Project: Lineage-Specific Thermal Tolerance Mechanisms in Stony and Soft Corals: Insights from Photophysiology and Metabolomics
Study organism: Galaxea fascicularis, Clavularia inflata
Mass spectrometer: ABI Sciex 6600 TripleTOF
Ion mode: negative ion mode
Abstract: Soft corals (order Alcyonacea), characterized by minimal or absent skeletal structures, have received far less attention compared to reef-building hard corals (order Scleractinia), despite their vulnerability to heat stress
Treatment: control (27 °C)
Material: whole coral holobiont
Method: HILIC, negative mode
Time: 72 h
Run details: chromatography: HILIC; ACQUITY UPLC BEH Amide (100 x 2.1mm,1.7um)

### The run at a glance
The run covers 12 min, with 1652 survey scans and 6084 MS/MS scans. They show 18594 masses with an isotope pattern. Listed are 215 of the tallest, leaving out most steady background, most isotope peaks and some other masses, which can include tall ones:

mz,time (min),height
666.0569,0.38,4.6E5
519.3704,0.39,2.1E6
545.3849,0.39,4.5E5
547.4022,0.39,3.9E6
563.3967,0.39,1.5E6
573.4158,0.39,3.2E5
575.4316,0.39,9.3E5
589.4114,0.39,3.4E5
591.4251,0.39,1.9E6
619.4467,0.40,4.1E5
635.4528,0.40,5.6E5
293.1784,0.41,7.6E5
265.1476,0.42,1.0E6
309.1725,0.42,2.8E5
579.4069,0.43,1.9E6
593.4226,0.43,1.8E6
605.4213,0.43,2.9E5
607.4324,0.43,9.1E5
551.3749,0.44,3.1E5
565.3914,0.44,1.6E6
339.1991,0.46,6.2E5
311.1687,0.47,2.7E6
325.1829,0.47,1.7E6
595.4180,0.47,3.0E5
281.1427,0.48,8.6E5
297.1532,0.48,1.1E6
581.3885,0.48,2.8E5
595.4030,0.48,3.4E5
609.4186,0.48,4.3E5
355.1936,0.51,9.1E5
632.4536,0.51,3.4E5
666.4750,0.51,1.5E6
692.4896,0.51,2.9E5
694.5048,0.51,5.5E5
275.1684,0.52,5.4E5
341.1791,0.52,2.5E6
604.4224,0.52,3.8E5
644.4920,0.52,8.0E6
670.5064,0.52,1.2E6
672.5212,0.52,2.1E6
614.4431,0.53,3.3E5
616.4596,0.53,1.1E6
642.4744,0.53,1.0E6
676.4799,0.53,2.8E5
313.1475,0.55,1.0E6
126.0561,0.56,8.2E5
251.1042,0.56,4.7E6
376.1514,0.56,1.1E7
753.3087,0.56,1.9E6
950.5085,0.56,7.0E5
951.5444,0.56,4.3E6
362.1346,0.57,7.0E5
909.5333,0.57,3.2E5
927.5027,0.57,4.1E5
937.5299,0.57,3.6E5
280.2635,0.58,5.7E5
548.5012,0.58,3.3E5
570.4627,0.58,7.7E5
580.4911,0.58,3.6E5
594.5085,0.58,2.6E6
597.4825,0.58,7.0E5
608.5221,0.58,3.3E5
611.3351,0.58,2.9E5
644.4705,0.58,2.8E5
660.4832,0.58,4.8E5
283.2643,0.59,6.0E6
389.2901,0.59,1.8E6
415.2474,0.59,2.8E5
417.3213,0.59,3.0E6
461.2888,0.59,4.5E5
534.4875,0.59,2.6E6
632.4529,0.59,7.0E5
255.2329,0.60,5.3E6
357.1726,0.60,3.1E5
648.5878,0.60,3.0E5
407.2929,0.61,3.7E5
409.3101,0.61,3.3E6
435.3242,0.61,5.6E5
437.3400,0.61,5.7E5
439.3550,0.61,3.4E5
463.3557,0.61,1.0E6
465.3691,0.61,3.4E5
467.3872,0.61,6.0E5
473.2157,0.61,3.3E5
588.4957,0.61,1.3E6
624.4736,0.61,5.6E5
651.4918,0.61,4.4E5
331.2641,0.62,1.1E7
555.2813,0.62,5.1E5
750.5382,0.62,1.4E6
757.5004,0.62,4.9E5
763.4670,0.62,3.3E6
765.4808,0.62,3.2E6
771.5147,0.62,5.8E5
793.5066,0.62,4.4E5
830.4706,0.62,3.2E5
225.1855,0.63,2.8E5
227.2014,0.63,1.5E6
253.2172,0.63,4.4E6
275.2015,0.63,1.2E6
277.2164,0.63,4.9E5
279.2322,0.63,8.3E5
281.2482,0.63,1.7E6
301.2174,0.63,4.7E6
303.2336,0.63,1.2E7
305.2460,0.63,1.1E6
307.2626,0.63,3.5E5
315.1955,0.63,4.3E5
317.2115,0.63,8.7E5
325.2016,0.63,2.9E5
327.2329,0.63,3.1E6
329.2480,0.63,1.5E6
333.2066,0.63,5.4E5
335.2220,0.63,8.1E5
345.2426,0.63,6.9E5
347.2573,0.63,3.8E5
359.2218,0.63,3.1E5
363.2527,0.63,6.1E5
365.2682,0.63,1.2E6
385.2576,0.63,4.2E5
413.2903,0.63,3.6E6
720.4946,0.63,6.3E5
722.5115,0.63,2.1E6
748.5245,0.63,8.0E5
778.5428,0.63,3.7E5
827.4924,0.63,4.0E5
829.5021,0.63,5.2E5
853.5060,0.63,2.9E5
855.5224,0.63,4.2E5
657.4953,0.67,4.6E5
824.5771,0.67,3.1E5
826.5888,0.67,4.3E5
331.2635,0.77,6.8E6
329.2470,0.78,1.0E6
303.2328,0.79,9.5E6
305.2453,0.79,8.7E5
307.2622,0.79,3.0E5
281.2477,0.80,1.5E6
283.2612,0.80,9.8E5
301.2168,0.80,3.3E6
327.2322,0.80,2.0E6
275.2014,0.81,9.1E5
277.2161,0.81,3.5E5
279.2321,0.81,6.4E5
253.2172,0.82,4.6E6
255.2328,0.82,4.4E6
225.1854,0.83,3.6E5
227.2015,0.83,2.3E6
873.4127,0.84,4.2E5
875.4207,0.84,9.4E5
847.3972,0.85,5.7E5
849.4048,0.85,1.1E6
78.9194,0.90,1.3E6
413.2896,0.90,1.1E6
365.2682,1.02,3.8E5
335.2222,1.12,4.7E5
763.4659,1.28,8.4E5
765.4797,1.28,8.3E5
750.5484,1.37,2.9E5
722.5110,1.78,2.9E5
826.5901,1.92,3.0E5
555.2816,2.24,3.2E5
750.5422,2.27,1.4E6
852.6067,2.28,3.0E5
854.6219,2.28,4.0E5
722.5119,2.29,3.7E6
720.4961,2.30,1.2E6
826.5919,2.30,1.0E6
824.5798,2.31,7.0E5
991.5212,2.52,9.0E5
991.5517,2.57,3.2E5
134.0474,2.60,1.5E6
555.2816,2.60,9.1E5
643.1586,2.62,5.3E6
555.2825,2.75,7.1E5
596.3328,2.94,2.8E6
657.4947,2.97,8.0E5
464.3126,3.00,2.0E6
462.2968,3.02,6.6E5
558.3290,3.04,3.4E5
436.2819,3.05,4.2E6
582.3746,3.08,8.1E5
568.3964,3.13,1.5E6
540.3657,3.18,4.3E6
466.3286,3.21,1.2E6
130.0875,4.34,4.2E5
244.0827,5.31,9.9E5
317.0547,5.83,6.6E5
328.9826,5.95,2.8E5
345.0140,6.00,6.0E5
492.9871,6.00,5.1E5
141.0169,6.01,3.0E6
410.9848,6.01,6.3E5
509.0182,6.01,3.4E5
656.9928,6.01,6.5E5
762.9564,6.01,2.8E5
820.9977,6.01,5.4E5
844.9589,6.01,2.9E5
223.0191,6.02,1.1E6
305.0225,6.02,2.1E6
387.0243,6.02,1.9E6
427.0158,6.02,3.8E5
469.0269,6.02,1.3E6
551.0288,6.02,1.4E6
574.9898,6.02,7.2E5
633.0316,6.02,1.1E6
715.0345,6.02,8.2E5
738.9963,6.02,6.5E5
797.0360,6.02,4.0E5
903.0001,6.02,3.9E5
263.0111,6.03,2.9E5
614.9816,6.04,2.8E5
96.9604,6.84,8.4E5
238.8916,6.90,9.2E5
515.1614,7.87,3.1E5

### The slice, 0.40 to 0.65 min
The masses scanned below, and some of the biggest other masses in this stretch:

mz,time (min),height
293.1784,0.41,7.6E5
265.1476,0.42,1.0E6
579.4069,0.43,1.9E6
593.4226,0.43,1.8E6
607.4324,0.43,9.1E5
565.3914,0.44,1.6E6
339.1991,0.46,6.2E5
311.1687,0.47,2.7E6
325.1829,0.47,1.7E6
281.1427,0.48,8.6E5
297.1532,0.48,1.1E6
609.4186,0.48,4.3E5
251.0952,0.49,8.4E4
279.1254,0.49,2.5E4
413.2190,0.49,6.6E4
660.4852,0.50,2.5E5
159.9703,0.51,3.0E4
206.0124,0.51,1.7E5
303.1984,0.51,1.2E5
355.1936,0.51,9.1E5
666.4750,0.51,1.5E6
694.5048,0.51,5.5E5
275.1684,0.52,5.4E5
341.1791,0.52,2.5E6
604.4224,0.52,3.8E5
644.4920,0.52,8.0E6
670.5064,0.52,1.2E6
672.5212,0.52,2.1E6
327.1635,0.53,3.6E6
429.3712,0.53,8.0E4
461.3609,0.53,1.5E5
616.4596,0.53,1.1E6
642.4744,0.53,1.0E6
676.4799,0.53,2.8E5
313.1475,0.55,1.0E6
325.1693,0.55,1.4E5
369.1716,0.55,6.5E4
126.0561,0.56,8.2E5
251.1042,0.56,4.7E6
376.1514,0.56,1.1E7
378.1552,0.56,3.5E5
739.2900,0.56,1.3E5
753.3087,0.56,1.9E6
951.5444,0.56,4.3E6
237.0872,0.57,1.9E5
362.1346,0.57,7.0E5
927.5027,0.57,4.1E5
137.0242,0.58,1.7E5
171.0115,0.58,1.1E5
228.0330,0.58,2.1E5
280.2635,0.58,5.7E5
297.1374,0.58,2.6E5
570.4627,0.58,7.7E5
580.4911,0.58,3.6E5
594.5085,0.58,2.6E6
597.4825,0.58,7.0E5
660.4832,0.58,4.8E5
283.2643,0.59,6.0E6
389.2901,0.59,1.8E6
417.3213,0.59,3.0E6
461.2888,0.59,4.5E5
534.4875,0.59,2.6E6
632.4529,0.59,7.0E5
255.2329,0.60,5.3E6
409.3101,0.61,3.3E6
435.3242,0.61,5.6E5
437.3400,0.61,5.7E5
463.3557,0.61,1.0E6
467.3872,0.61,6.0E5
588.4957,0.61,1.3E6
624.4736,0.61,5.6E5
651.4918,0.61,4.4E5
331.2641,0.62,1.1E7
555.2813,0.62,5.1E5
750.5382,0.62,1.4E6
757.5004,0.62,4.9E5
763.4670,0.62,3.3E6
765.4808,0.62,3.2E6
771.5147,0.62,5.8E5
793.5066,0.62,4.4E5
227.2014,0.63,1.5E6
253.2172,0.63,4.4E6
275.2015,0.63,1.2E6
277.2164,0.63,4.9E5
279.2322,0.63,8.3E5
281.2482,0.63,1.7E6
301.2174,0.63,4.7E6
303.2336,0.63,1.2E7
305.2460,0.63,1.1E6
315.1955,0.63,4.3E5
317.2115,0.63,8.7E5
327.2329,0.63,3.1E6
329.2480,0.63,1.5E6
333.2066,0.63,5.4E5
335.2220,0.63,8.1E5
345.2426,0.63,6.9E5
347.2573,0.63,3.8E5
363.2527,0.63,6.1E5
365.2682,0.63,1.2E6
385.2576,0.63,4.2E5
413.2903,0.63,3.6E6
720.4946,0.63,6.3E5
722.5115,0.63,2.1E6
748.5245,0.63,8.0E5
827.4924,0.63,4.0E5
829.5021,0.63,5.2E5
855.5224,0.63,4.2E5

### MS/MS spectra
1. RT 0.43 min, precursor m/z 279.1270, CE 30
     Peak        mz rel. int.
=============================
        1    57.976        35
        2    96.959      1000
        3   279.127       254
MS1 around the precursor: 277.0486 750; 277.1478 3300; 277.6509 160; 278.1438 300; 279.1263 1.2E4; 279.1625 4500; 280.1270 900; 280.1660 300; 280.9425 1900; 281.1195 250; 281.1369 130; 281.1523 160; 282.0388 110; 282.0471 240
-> Ion formula probably C12H23O5S-. This scan alone may not settle the call. Much of the strong signal is not assigned to this ion.

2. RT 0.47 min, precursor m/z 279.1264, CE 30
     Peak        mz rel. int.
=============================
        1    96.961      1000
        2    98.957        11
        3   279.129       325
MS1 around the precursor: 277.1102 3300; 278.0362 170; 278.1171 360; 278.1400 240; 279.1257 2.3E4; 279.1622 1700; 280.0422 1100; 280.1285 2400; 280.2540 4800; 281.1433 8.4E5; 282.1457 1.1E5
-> Ion C12H23O5S-, likely [M-H]- of C12H24O5S; structure open. Confidence 0.78.
Assigned peaks:
  96.961: HO4S-
  279.129: C12H23O5S- precursor

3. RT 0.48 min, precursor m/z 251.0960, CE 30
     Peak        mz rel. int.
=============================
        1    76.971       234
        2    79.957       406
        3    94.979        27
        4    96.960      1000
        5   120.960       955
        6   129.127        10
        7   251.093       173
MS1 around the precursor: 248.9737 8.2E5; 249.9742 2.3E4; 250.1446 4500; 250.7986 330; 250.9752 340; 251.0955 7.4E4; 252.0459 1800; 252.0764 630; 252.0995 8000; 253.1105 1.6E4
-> Ion C10H19O5S-, likely [M-H]- of C10H20O5S; structure open. Confidence 0.92. Likely class: Organic sulfonic acids and derivatives. This scan alone may not settle the call.
Structure candidates for C10H20O5S [M-H]-, most likely first:
  2-octoxy-2-oxoethanesulfonic acid, CCCCCCCCOC(=O)CS(=O)(=O)O 0.42
  2-(6-methylheptoxy)-2-oxoethanesulfonic acid, CC(C)CCCCCOC(=O)CS(=O)(=O)O 0.05
  CCCCC(CC)COC(=O)CS(=O)(=O)O (in silico) 0.05
  none of these 0.48
Assigned peaks:
  76.971: CHO2S-
  96.960: HO4S-
  120.960: C2HO4S-
  251.093: C10H19O5S- precursor

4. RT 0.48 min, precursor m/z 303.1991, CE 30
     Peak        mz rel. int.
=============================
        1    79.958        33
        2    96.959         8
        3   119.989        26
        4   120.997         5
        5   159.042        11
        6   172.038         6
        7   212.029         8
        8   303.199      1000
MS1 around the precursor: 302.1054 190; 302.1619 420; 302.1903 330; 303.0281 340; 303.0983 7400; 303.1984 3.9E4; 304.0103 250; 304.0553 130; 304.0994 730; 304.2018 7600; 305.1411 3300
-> Ion formula probably C16H31O3S-. Another ion of the same compound would help confirm this. Confidence 0.87.
Assigned peaks:
  120.997: C3H5O3S-
  303.199: C16H31O3S- precursor

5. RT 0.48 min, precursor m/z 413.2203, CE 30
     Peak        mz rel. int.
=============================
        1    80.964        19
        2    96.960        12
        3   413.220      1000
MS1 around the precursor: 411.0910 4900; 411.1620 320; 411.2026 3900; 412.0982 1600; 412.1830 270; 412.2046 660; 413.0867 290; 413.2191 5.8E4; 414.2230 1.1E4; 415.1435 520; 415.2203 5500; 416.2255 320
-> Ion formula probably C18H37O8S-. Another ion of the same compound would help confirm this.

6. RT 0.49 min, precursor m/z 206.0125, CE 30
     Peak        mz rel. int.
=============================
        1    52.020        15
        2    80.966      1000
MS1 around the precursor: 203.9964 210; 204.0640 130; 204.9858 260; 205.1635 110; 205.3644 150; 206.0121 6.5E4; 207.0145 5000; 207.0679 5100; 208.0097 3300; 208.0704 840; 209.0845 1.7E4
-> Ion C6H8NO5S-, likely [M-H]- of C6H9NO5S; structure open. Confidence 0.98.
Structure candidates for C6H9NO5S [M-H]-, most likely first:
  1-ethyl-2,5-dioxopyrrolidine-3-sulfonic acid, CCN1C(=O)CC(S(=O)(=O)O)C1=O 0.15
  none of these 0.85
Assigned peaks:
  80.966: HO3S-

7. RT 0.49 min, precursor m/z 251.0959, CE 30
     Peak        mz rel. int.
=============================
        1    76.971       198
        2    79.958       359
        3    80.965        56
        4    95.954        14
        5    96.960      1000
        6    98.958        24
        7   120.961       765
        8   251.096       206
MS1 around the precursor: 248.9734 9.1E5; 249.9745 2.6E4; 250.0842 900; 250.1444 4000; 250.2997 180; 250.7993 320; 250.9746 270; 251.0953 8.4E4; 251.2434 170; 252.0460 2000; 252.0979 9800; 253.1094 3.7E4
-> Ion C10H19O5S-, likely [M-H]- of C10H20O5S; structure open. This scan alone may not settle the call. Confidence 0.93.
Structure candidates for C10H20O5S [M-H]-, most likely first:
  2-octoxy-2-oxoethanesulfonic acid, CCCCCCCCOC(=O)CS(=O)(=O)O 0.42
  2-(6-methylheptoxy)-2-oxoethanesulfonic acid, CC(C)CCCCCOC(=O)CS(=O)(=O)O 0.05
  CCCCC(CC)COC(=O)CS(=O)(=O)O (in silico) 0.05
  none of these 0.48
Assigned peaks:
  76.971: CHO2S-
  80.965: HO3S-
  96.960: HO4S-
  120.961: C2HO4S-
  251.096: C10H19O5S- precursor

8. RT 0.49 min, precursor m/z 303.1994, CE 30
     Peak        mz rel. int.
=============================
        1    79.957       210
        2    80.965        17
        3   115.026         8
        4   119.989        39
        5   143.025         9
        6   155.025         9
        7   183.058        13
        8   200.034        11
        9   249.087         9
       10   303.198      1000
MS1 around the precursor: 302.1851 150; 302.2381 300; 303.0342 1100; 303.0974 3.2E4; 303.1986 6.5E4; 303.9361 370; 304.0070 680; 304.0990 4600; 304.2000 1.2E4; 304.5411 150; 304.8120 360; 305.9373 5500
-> Ion formula probably C16H31O3S-. Another ion of the same compound would help confirm this. Confidence 0.81.
Assigned peaks:
  80.965: HO3S-
  303.198: C16H31O3S- precursor

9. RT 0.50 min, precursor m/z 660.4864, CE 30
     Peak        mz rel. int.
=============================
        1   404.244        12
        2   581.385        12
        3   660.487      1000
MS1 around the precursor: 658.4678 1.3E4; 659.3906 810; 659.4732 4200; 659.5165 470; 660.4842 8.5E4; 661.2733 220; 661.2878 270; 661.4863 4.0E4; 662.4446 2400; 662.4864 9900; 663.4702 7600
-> Ion formula probably C39H66NO7-. Another ion of the same compound would help confirm this. Confidence 0.55.
Assigned peaks:
  404.244: C23H34NO5-
  660.487: C39H66NO7- precursor

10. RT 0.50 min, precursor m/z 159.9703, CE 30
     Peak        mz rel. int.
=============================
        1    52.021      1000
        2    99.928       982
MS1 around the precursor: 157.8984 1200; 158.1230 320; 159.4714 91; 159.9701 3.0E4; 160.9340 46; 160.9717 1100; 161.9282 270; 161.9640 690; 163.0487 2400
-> Ion formula probably C4H2NO4S-. This scan alone may not settle the call. Much of the strong signal is not assigned to this ion.

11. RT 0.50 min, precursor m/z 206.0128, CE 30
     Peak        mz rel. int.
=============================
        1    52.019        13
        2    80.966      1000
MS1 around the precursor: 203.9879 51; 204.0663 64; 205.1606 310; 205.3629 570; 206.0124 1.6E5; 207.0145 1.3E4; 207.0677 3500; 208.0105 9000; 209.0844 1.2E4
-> Ion C6H8NO5S-, likely [M-H]- of C6H9NO5S; structure open. Confidence 0.98.
Structure candidates for C6H9NO5S [M-H]-, most likely first:
  1-ethyl-2,5-dioxopyrrolidine-3-sulfonic acid, CCN1C(=O)CC(S(=O)(=O)O)C1=O 0.15
  none of these 0.85
Assigned peaks:
  80.966: HO3S-

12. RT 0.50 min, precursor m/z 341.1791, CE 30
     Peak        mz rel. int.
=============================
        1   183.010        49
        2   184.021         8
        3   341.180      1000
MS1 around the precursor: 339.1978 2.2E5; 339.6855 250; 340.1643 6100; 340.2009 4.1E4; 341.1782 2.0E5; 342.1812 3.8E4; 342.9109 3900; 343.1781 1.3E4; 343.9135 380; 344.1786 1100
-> Ion formula probably C18H29O4S-. Another ion of the same compound would help confirm this.

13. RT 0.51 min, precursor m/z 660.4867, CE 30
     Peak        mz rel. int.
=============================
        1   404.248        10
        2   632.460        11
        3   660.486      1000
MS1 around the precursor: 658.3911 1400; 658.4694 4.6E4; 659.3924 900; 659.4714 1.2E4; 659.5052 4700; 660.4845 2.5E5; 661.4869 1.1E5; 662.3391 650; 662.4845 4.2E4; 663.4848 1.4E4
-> Ion formula probably C39H66NO7-. Another ion of the same compound would help confirm this.

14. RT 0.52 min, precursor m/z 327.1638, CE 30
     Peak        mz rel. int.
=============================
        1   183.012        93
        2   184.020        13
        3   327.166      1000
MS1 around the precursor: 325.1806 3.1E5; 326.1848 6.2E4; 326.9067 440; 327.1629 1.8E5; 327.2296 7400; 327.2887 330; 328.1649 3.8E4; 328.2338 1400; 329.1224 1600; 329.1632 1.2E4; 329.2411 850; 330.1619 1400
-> Ion C17H27O4S-, likely [M-H]- of C17H28O4S; structure open. Confidence 0.99.
Assigned peaks:
  183.012: C8H7O3S-
  184.020: C8H8O3S-•
  327.166: C17H27O4S- precursor

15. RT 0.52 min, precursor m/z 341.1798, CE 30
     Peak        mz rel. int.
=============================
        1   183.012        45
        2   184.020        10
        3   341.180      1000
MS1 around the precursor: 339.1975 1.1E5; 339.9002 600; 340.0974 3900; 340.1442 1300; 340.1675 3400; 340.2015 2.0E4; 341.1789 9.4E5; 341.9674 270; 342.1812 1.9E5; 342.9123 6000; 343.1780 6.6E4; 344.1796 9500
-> Ion C18H29O4S-, likely [M-H]- of C18H30O4S; structure open. Confidence 0.97.
Assigned peaks:
  183.012: C8H7O3S-
  184.020: C8H8O3S-•
  341.180: C18H29O4S- precursor

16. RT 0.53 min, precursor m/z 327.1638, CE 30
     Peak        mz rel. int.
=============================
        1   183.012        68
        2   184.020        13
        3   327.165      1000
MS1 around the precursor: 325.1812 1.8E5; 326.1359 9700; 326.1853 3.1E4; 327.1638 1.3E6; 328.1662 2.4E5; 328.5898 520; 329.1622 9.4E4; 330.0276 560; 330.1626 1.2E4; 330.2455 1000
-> Ion C17H27O4S-, likely [M-H]- of C17H28O4S; structure open. Confidence 0.99. Likely class: Benzene and substituted derivatives.
Assigned peaks:
  183.012: C8H7O3S-
  184.020: C8H8O3S-•
  327.165: C17H27O4S- precursor

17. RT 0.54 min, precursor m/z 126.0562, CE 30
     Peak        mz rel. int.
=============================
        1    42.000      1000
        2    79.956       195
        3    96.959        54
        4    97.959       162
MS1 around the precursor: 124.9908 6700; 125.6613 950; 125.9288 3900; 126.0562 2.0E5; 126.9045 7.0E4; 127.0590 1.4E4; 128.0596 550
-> The ion is C6H8NO2-. This scan alone may not settle the call.

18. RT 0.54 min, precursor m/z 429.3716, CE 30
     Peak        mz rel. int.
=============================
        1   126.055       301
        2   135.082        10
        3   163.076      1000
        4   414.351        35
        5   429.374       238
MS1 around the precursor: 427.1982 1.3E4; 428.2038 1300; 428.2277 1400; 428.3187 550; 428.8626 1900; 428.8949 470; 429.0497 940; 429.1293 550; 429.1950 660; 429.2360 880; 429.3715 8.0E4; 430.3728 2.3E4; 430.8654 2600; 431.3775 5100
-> [M-H]- of C29H50O2; probably alpha-Tocopherol, Cc1c(C)c2c(c(C)c1O)CCC(C)(CCCC(C)CCCC(C)CCCC(C)C)O2 or a near isomer. Confidence 0.75.
Structure candidates for C29H50O2 [M-H]-, most likely first:
  alpha-Tocopherol, Cc1c(C)c2c(c(C)c1O)CCC(C)(CCCC(C)CCCC(C)CCCC(C)C)O2 0.47
  Cc1c(C)c2c(c(C)c1O)CC(CCCC(C)CCCC(C)CCCC(C)C)C(C)O2 0.10
  Cc1c(C)c2c(c(C)c1O)OCC(C)(CCCC(C)CCCC(C)CCCC(C)C)C2 0.06
  2-hexadecyl-2,5,7,8-tetramethyl-3,4-dihydrochromen-6-ol, CCCCCCCCCCCCCCCCC1(C)CCc2c(C)c(O)c(C)c(C)c2O1 0.06
  Cc1c(C)c2c(c(C)c1O)CCC(C)(CCCC(C)CC(C)CCCCCC(C)C)O2 0.04
  none of these 0.27
Assigned peaks:
  163.076: C10H11O2-
  429.374: C29H49O2- precursor

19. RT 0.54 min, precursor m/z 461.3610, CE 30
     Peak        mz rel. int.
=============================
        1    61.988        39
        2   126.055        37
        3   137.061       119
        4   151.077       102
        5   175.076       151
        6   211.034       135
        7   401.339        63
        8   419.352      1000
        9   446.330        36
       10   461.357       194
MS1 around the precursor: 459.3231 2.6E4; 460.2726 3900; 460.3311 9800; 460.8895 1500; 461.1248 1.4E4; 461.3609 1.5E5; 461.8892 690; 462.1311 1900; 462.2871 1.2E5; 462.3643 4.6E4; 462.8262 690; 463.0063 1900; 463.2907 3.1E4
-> Ion C29H49O4-, likely [M-H]- of C29H50O4; structure open. This scan alone may not settle the call. Confidence 0.91.
Structure candidates for C29H50O4 [M-H]-, most likely first:
  Alpha-Tocospiro A, CC(=O)C1(O)C(C)=C(C)C(=O)C12CCC(C)(CCCC(C)CCCC(C)CCCC(C)C)O2 0.06
  CC1=C(CCC(C)(O)CCCC(C)CCCC(C)CCCC(C)C)C(=O)C2(C)OC2(C)C1=O 0.06
  none of these 0.88
Assigned peaks:
  137.061: C8H9O2-
  151.077: C9H11O2-
  175.076: C11H11O2-
  419.352: C27H47O3-

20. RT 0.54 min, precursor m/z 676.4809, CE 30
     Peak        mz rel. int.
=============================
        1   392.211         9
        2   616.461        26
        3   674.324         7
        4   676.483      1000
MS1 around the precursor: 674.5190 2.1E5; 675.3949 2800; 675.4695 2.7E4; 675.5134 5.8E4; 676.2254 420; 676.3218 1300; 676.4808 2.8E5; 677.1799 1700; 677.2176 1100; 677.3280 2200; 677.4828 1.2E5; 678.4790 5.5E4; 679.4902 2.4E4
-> Ion formula probably C36H70NO8S-. Confidence 0.51.
Assigned peaks:
  392.211: C18H34NO6S-
  616.461: C34H66NO6S-
  676.483: C36H70NO8S- precursor

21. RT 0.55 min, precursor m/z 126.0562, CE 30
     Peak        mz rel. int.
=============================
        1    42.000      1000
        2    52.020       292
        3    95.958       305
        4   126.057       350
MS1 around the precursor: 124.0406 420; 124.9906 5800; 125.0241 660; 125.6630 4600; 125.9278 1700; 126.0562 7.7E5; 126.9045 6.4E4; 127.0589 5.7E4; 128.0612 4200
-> The ion is C6H8NO2-. This scan alone may not settle the call.

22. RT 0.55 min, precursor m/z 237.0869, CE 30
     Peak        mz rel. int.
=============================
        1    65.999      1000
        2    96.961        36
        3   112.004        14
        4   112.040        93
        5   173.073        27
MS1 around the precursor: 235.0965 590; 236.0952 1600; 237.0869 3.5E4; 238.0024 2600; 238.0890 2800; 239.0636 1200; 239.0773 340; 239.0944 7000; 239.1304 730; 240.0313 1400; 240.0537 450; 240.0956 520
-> The ion is C11H13N2O4-. This scan alone may not settle the call. Confidence 0.96.
Assigned peaks:
  65.999: C3NO-
  112.040: C5H6NO2-

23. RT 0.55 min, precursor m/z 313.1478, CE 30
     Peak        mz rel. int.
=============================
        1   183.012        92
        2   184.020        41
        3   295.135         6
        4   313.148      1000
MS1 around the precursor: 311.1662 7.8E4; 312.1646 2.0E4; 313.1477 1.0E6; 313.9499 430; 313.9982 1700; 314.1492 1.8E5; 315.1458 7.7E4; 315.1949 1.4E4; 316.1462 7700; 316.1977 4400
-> Ion C16H25O4S-, likely [M-H]- of C16H26O4S; structure open. Confidence 0.98.
Assigned peaks:
  183.012: C8H7O3S-
  184.020: C8H8O3S-•
  295.135: C16H23O3S-
  313.148: C16H25O4S- precursor

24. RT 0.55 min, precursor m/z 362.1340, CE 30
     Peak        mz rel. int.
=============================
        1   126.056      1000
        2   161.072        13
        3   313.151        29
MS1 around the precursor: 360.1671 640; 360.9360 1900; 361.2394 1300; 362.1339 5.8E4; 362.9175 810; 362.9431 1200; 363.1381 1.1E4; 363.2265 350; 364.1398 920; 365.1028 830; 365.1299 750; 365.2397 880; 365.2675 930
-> Ion formula probably C17H20N3O6-. Another ion of the same compound would help confirm this. Confidence 0.72.
Assigned peaks:
  126.056: C6H8NO2-

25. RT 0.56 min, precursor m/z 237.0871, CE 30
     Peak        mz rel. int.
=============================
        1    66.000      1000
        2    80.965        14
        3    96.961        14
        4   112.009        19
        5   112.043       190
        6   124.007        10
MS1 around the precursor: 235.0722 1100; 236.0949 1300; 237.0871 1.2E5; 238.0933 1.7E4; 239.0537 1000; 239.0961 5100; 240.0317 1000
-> The ion is C11H13N2O4-. This scan alone may not settle the call.

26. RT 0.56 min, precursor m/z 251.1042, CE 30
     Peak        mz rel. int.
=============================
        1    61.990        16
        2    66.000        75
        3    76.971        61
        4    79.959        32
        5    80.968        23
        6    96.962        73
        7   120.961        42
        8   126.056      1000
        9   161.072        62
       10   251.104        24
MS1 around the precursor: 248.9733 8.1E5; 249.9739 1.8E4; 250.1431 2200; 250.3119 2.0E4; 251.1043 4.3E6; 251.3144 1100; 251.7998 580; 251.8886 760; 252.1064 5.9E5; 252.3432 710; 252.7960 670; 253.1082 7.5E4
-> Ion formula probably C12H15N2O4-. Confidence 0.51.
Assigned peaks:
  126.056: C6H8NO2-
  161.072: C9H9N2O-
  251.104: C12H15N2O4- precursor

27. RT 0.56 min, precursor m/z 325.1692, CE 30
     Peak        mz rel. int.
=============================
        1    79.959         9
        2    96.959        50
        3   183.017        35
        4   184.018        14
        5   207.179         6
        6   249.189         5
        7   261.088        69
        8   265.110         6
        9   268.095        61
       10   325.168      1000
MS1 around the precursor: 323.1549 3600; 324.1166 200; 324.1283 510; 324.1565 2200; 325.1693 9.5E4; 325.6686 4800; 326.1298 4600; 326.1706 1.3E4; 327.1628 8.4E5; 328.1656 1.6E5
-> Ion formula probably C14H29O6S-. Another ion of the same compound would help confirm this.

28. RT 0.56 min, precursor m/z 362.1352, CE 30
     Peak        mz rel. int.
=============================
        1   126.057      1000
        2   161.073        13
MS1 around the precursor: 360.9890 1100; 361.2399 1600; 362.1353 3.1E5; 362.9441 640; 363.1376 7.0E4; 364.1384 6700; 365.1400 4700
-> Ion formula probably C17H20N3O6-. Another ion of the same compound would help confirm this. Confidence 0.72.
Assigned peaks:
  126.057: C6H8NO2-

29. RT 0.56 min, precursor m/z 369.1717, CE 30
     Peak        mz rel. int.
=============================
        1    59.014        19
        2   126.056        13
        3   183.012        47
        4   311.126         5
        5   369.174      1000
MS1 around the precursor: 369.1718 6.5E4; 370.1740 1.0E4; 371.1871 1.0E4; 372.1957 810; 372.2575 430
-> Ion formula probably C19H29O5S-. Another ion of the same compound would help confirm this. Confidence 0.66.
Assigned peaks:
  59.014: C2H3O2-
  183.012: C8H7O3S-
  369.174: C19H29O5S- precursor

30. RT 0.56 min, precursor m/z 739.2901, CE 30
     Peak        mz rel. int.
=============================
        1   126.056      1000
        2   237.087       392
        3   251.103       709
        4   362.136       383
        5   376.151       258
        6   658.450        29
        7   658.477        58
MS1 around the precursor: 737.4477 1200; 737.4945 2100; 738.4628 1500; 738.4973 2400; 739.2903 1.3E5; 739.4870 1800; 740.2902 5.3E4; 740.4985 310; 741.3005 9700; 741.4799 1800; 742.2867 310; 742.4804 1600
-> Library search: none. Formula candidates: C34H47N2O16-, score 0.13.

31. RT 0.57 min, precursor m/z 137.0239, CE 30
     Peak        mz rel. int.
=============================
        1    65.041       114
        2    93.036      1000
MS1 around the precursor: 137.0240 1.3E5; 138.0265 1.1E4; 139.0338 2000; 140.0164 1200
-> The ion is C7H5O3-. This scan alone may not settle the call.

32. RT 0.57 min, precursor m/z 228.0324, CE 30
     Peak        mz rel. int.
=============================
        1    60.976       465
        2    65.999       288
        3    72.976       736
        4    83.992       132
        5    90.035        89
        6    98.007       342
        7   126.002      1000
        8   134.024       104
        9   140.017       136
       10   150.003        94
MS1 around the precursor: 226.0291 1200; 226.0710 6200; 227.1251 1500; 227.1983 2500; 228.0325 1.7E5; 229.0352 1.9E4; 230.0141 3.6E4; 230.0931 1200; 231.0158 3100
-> Ion C9H10NO4S-, likely [M-H]- of C9H11NO4S; structure open. Confidence 0.89.
Assigned peaks:
  60.976: CHOS-
  65.999: C3NO-
  72.976: C2HOS-
  83.992: C3H2NS-
  90.035: C6H4N-
  98.007: C4H4NS-
  126.002: C5H4NOS-
  134.024: C7H4NO2-
  140.017: C6H6NOS-
  150.003: C7H4NOS-

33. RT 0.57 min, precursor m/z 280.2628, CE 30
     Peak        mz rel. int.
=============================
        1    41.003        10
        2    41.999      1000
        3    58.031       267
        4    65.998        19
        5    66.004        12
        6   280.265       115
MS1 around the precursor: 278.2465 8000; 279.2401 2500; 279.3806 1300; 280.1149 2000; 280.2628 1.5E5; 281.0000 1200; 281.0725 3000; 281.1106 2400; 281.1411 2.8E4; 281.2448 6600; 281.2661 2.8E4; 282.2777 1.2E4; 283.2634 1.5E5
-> Ion formula probably C18H34NO-. Confidence 0.62.
Assigned peaks:
  41.999: CNO-
  58.031: C2H4NO-
  280.265: C18H34NO- precursor

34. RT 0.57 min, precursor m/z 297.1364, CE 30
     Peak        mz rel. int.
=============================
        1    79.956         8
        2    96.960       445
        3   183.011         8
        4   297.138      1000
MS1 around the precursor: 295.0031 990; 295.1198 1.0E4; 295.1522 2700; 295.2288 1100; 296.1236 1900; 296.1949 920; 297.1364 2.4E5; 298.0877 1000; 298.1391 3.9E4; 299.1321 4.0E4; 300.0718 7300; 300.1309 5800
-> Ion C12H25O6S-, likely [M-H]- of C12H26O6S; structure open. Confidence 0.91.
Assigned peaks:
  96.960: HO4S-
  297.138: C12H25O6S- precursor

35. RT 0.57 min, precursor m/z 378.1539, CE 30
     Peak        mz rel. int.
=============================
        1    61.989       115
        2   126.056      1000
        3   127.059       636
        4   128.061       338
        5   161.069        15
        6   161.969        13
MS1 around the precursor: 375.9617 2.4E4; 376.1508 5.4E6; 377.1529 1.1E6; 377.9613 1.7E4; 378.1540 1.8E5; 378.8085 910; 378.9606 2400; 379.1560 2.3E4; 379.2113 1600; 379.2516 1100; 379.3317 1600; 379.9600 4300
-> Ion formula probably C19H24NO7-. Confidence 0.62.
Assigned peaks:
  126.056: C6H8NO2-

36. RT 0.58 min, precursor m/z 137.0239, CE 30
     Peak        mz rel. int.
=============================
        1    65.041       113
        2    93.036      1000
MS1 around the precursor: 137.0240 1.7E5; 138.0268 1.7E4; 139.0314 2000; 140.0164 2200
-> The ion is C7H5O3-. This scan alone may not settle the call.

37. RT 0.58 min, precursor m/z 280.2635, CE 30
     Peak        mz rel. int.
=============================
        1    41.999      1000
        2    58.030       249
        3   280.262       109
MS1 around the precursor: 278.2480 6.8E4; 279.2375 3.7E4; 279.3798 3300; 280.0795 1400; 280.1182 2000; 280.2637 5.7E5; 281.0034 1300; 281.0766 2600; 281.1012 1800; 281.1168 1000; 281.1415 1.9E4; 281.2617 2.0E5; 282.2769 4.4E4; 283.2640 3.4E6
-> Ion formula probably C18H34NO-. Confidence 0.62.
Assigned peaks:
  41.999: CNO-
  58.030: C2H4NO-
  280.262: C18H34NO- precursor

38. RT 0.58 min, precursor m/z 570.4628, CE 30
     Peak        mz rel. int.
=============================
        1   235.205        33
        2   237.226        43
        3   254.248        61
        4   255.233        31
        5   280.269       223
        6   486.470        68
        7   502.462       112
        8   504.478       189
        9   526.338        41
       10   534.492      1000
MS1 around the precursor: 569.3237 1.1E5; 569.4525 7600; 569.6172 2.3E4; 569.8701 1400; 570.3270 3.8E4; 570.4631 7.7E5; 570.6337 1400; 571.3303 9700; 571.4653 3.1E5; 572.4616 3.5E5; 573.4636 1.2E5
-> Ion C34H65ClNO3-, likely [M+Cl]- of C34H65NO3; structure open. Confidence 0.89.
Assigned peaks:
  254.248: C16H32NO-
  486.470: C33H60NO-
  502.462: C33H60NO2-
  504.478: C33H62NO2-
  534.492: C34H64NO3-

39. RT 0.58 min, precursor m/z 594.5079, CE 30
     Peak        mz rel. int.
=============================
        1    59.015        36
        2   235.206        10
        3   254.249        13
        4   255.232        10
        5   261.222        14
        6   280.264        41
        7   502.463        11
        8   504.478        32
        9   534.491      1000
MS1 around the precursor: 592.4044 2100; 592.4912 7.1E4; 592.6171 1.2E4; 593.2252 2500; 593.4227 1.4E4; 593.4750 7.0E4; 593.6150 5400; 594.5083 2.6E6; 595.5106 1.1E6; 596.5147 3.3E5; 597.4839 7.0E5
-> Appears at about the same time as scan 38, and the two masses fit one molecule, C34H65NO3, as [M+Cl]- there and [M+CH3COO]- here. So this ion is probably C36H68NO5-.
Assigned peaks:
  280.264: C18H34NO-
  534.491: C34H64NO3-

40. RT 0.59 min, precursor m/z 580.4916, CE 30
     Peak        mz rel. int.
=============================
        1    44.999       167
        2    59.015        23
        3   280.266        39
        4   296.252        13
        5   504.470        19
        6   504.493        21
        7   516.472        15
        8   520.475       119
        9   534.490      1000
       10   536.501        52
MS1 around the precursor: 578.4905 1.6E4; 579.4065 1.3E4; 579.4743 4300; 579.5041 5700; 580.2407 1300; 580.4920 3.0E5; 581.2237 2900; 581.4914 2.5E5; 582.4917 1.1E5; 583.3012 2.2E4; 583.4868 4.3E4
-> Comes out with scan 38, and the two masses fit one molecule, C34H65NO3, as [M+Cl]- there and [M+HCOO]- here. So this ion is probably C35H66NO5-.
Assigned peaks:
  44.999: CHO2-
  520.475: C33H62NO3-
  534.490: C34H64NO3-
  536.501: C34H66NO3-

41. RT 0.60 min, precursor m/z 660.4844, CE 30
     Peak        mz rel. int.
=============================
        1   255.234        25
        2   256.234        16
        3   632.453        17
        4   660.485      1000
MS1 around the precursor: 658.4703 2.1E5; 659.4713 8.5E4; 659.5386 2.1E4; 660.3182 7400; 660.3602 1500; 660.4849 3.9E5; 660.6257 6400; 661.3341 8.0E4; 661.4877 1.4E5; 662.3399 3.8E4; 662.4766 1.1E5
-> Ion formula probably C39H66NO7-. Another ion of the same compound would help confirm this. Confidence 0.60.
Assigned peaks:
  255.234: C16H31O2-
  632.453: C37H62NO7-
  660.485: C39H66NO7- precursor

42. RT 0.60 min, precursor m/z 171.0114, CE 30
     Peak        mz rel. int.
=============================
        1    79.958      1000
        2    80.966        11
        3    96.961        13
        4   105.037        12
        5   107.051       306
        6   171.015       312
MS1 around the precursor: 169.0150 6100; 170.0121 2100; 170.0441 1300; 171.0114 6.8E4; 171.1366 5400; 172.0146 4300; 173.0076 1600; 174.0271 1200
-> Likely p-Toluenesulfonic acid, Cc1ccc(S(=O)(=O)O)cc1 (C7H8O3S, [M-H]-). Confidence 0.80. Likely class: Benzene and substituted derivatives.
Structure candidates for C7H8O3S [M-H]-, most likely first:
  p-Toluenesulfonic acid, Cc1ccc(S(=O)(=O)O)cc1 0.80
  2-Methylbenzenesulfonic acid, Cc1ccccc1S(=O)(=O)O 0.09
  none of these 0.11
Assigned peaks:
  107.051: C7H7O-

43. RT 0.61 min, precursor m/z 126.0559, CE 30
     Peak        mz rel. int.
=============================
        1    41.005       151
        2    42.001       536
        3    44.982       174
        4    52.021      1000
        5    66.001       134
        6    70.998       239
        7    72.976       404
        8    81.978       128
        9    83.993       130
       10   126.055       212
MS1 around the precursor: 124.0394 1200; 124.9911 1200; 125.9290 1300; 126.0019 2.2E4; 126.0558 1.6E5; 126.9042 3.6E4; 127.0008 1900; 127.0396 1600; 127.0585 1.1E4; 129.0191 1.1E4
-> Comes out with scan 24, which has this ion among its fragments, so it may be a piece formed before the scan. From this scan alone: The ion is C6H8NO2-. This scan alone may not settle the call. Much of the strong signal is not assigned to this ion.

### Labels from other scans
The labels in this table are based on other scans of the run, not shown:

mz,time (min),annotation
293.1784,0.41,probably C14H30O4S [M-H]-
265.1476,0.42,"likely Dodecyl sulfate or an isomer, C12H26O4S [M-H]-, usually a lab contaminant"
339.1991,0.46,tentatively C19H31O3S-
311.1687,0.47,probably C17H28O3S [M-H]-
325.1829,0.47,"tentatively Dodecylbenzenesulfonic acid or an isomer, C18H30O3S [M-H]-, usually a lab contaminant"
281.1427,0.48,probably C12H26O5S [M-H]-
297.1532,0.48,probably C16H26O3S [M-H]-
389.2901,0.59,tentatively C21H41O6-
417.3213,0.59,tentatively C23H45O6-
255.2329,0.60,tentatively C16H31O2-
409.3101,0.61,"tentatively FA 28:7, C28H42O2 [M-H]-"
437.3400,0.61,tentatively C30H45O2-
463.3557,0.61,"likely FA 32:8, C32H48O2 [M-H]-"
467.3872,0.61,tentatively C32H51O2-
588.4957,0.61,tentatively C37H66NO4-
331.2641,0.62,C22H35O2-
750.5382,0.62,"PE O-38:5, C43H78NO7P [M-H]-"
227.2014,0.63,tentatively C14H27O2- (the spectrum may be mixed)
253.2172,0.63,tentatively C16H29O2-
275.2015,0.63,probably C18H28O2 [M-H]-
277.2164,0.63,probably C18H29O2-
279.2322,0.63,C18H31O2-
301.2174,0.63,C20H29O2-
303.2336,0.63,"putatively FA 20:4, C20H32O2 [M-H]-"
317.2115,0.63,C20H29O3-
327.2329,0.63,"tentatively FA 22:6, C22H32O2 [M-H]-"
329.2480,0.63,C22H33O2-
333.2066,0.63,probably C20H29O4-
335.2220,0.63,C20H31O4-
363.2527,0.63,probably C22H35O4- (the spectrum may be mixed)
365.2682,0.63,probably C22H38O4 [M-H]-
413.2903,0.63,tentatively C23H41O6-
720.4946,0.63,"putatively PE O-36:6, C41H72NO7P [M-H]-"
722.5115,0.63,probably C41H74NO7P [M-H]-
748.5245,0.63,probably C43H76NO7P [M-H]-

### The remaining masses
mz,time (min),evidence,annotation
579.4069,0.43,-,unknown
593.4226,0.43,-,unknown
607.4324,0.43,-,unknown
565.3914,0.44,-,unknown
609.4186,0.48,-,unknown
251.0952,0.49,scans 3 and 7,probably C10H20O5S [M-H]-
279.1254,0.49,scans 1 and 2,probably C12H24O5S [M-H]-
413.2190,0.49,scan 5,tentatively C18H37O8S-
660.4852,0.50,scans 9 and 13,tentatively C39H66NO7-
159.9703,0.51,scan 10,tentatively C4H2NO4S- (the spectrum may be mixed)
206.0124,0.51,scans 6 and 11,probably C6H9NO5S [M-H]-
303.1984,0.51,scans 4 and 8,tentatively C16H31O3S-
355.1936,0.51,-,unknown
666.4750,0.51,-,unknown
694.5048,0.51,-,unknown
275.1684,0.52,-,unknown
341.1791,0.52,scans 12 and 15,probably C18H30O4S [M-H]-
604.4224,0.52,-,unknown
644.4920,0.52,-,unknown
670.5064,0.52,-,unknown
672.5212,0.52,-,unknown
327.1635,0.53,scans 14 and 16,probably C17H28O4S [M-H]-
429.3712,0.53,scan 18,"likely alpha-Tocopherol or an isomer, C29H50O2 [M-H]-"
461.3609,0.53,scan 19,probably C29H50O4 [M-H]-
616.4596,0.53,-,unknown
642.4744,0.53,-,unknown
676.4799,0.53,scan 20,tentatively C36H70NO8S-
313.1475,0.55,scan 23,probably C16H26O4S [M-H]-
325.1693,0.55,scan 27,tentatively C14H29O6S-
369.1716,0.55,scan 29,tentatively C19H29O5S-
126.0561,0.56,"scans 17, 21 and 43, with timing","C6H8NO2-, probably an in-source fragment of the molecule that gives 251.1042 (tentatively C12H15N2O4-)"
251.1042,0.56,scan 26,tentatively C12H15N2O4-
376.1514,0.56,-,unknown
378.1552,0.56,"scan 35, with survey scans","probably an isotope peak of 376.1514, and not the ion that its scan alone suggests"
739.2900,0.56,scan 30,unknown
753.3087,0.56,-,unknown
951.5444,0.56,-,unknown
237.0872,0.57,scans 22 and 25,probably C11H13N2O4-
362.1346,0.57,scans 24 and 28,tentatively C17H20N3O6-
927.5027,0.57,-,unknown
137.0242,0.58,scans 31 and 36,probably C7H5O3-
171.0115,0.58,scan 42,"likely p-Toluenesulfonic acid, C7H8O3S [M-H]-, usually a lab contaminant"
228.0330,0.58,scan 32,probably C9H11NO4S [M-H]-
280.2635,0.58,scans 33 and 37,tentatively C18H34NO-
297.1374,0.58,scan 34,probably C12H26O6S [M-H]-
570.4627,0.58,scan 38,probably C34H65NO3 [M+Cl]-
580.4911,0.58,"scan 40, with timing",probably [M+HCOO]- of the molecule that gives 570.4627 (C34H65NO3)
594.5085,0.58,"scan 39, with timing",probably [M+CH3COO]- of the molecule that gives 570.4627 (C34H65NO3)
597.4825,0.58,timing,probably [M+NO3]- of the molecule that gives 570.4627 (C34H65NO3)
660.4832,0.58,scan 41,tentatively C39H66NO7-
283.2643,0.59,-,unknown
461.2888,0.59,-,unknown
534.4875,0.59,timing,probably [M-H]- of the molecule that gives 570.4627 (C34H65NO3)
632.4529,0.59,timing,probably an in-source fragment of the molecule that gives 660.4832 (tentatively C39H66NO7-)
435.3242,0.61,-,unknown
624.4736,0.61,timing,probably [M+Cl]- of the molecule that gives 588.4957 (tentatively C37H67NO4)
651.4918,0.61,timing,probably [M+NO3]- of the molecule that gives 588.4957 (tentatively C37H67NO4)
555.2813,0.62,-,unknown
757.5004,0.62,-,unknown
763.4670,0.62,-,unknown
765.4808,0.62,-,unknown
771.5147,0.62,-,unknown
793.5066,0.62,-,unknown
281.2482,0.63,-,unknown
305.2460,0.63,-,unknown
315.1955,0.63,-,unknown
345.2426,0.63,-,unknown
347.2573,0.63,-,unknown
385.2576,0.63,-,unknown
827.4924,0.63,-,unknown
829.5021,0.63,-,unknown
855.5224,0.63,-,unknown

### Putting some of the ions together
- At 0.58 min, 5 masses probably come from one molecule, C34H65NO3: 570.4627 [M+Cl]-, 534.4875 [M-H]-, 580.4911 [M+HCOO]-, 594.5085 [M+CH3COO]- and 597.4825 [M+NO3]-.
- At 0.61 min, 3 masses probably come from one molecule, C37H67NO4: 588.4957 [M-H]-, 624.4736 [M+Cl]- and 651.4918 [M+NO3]-.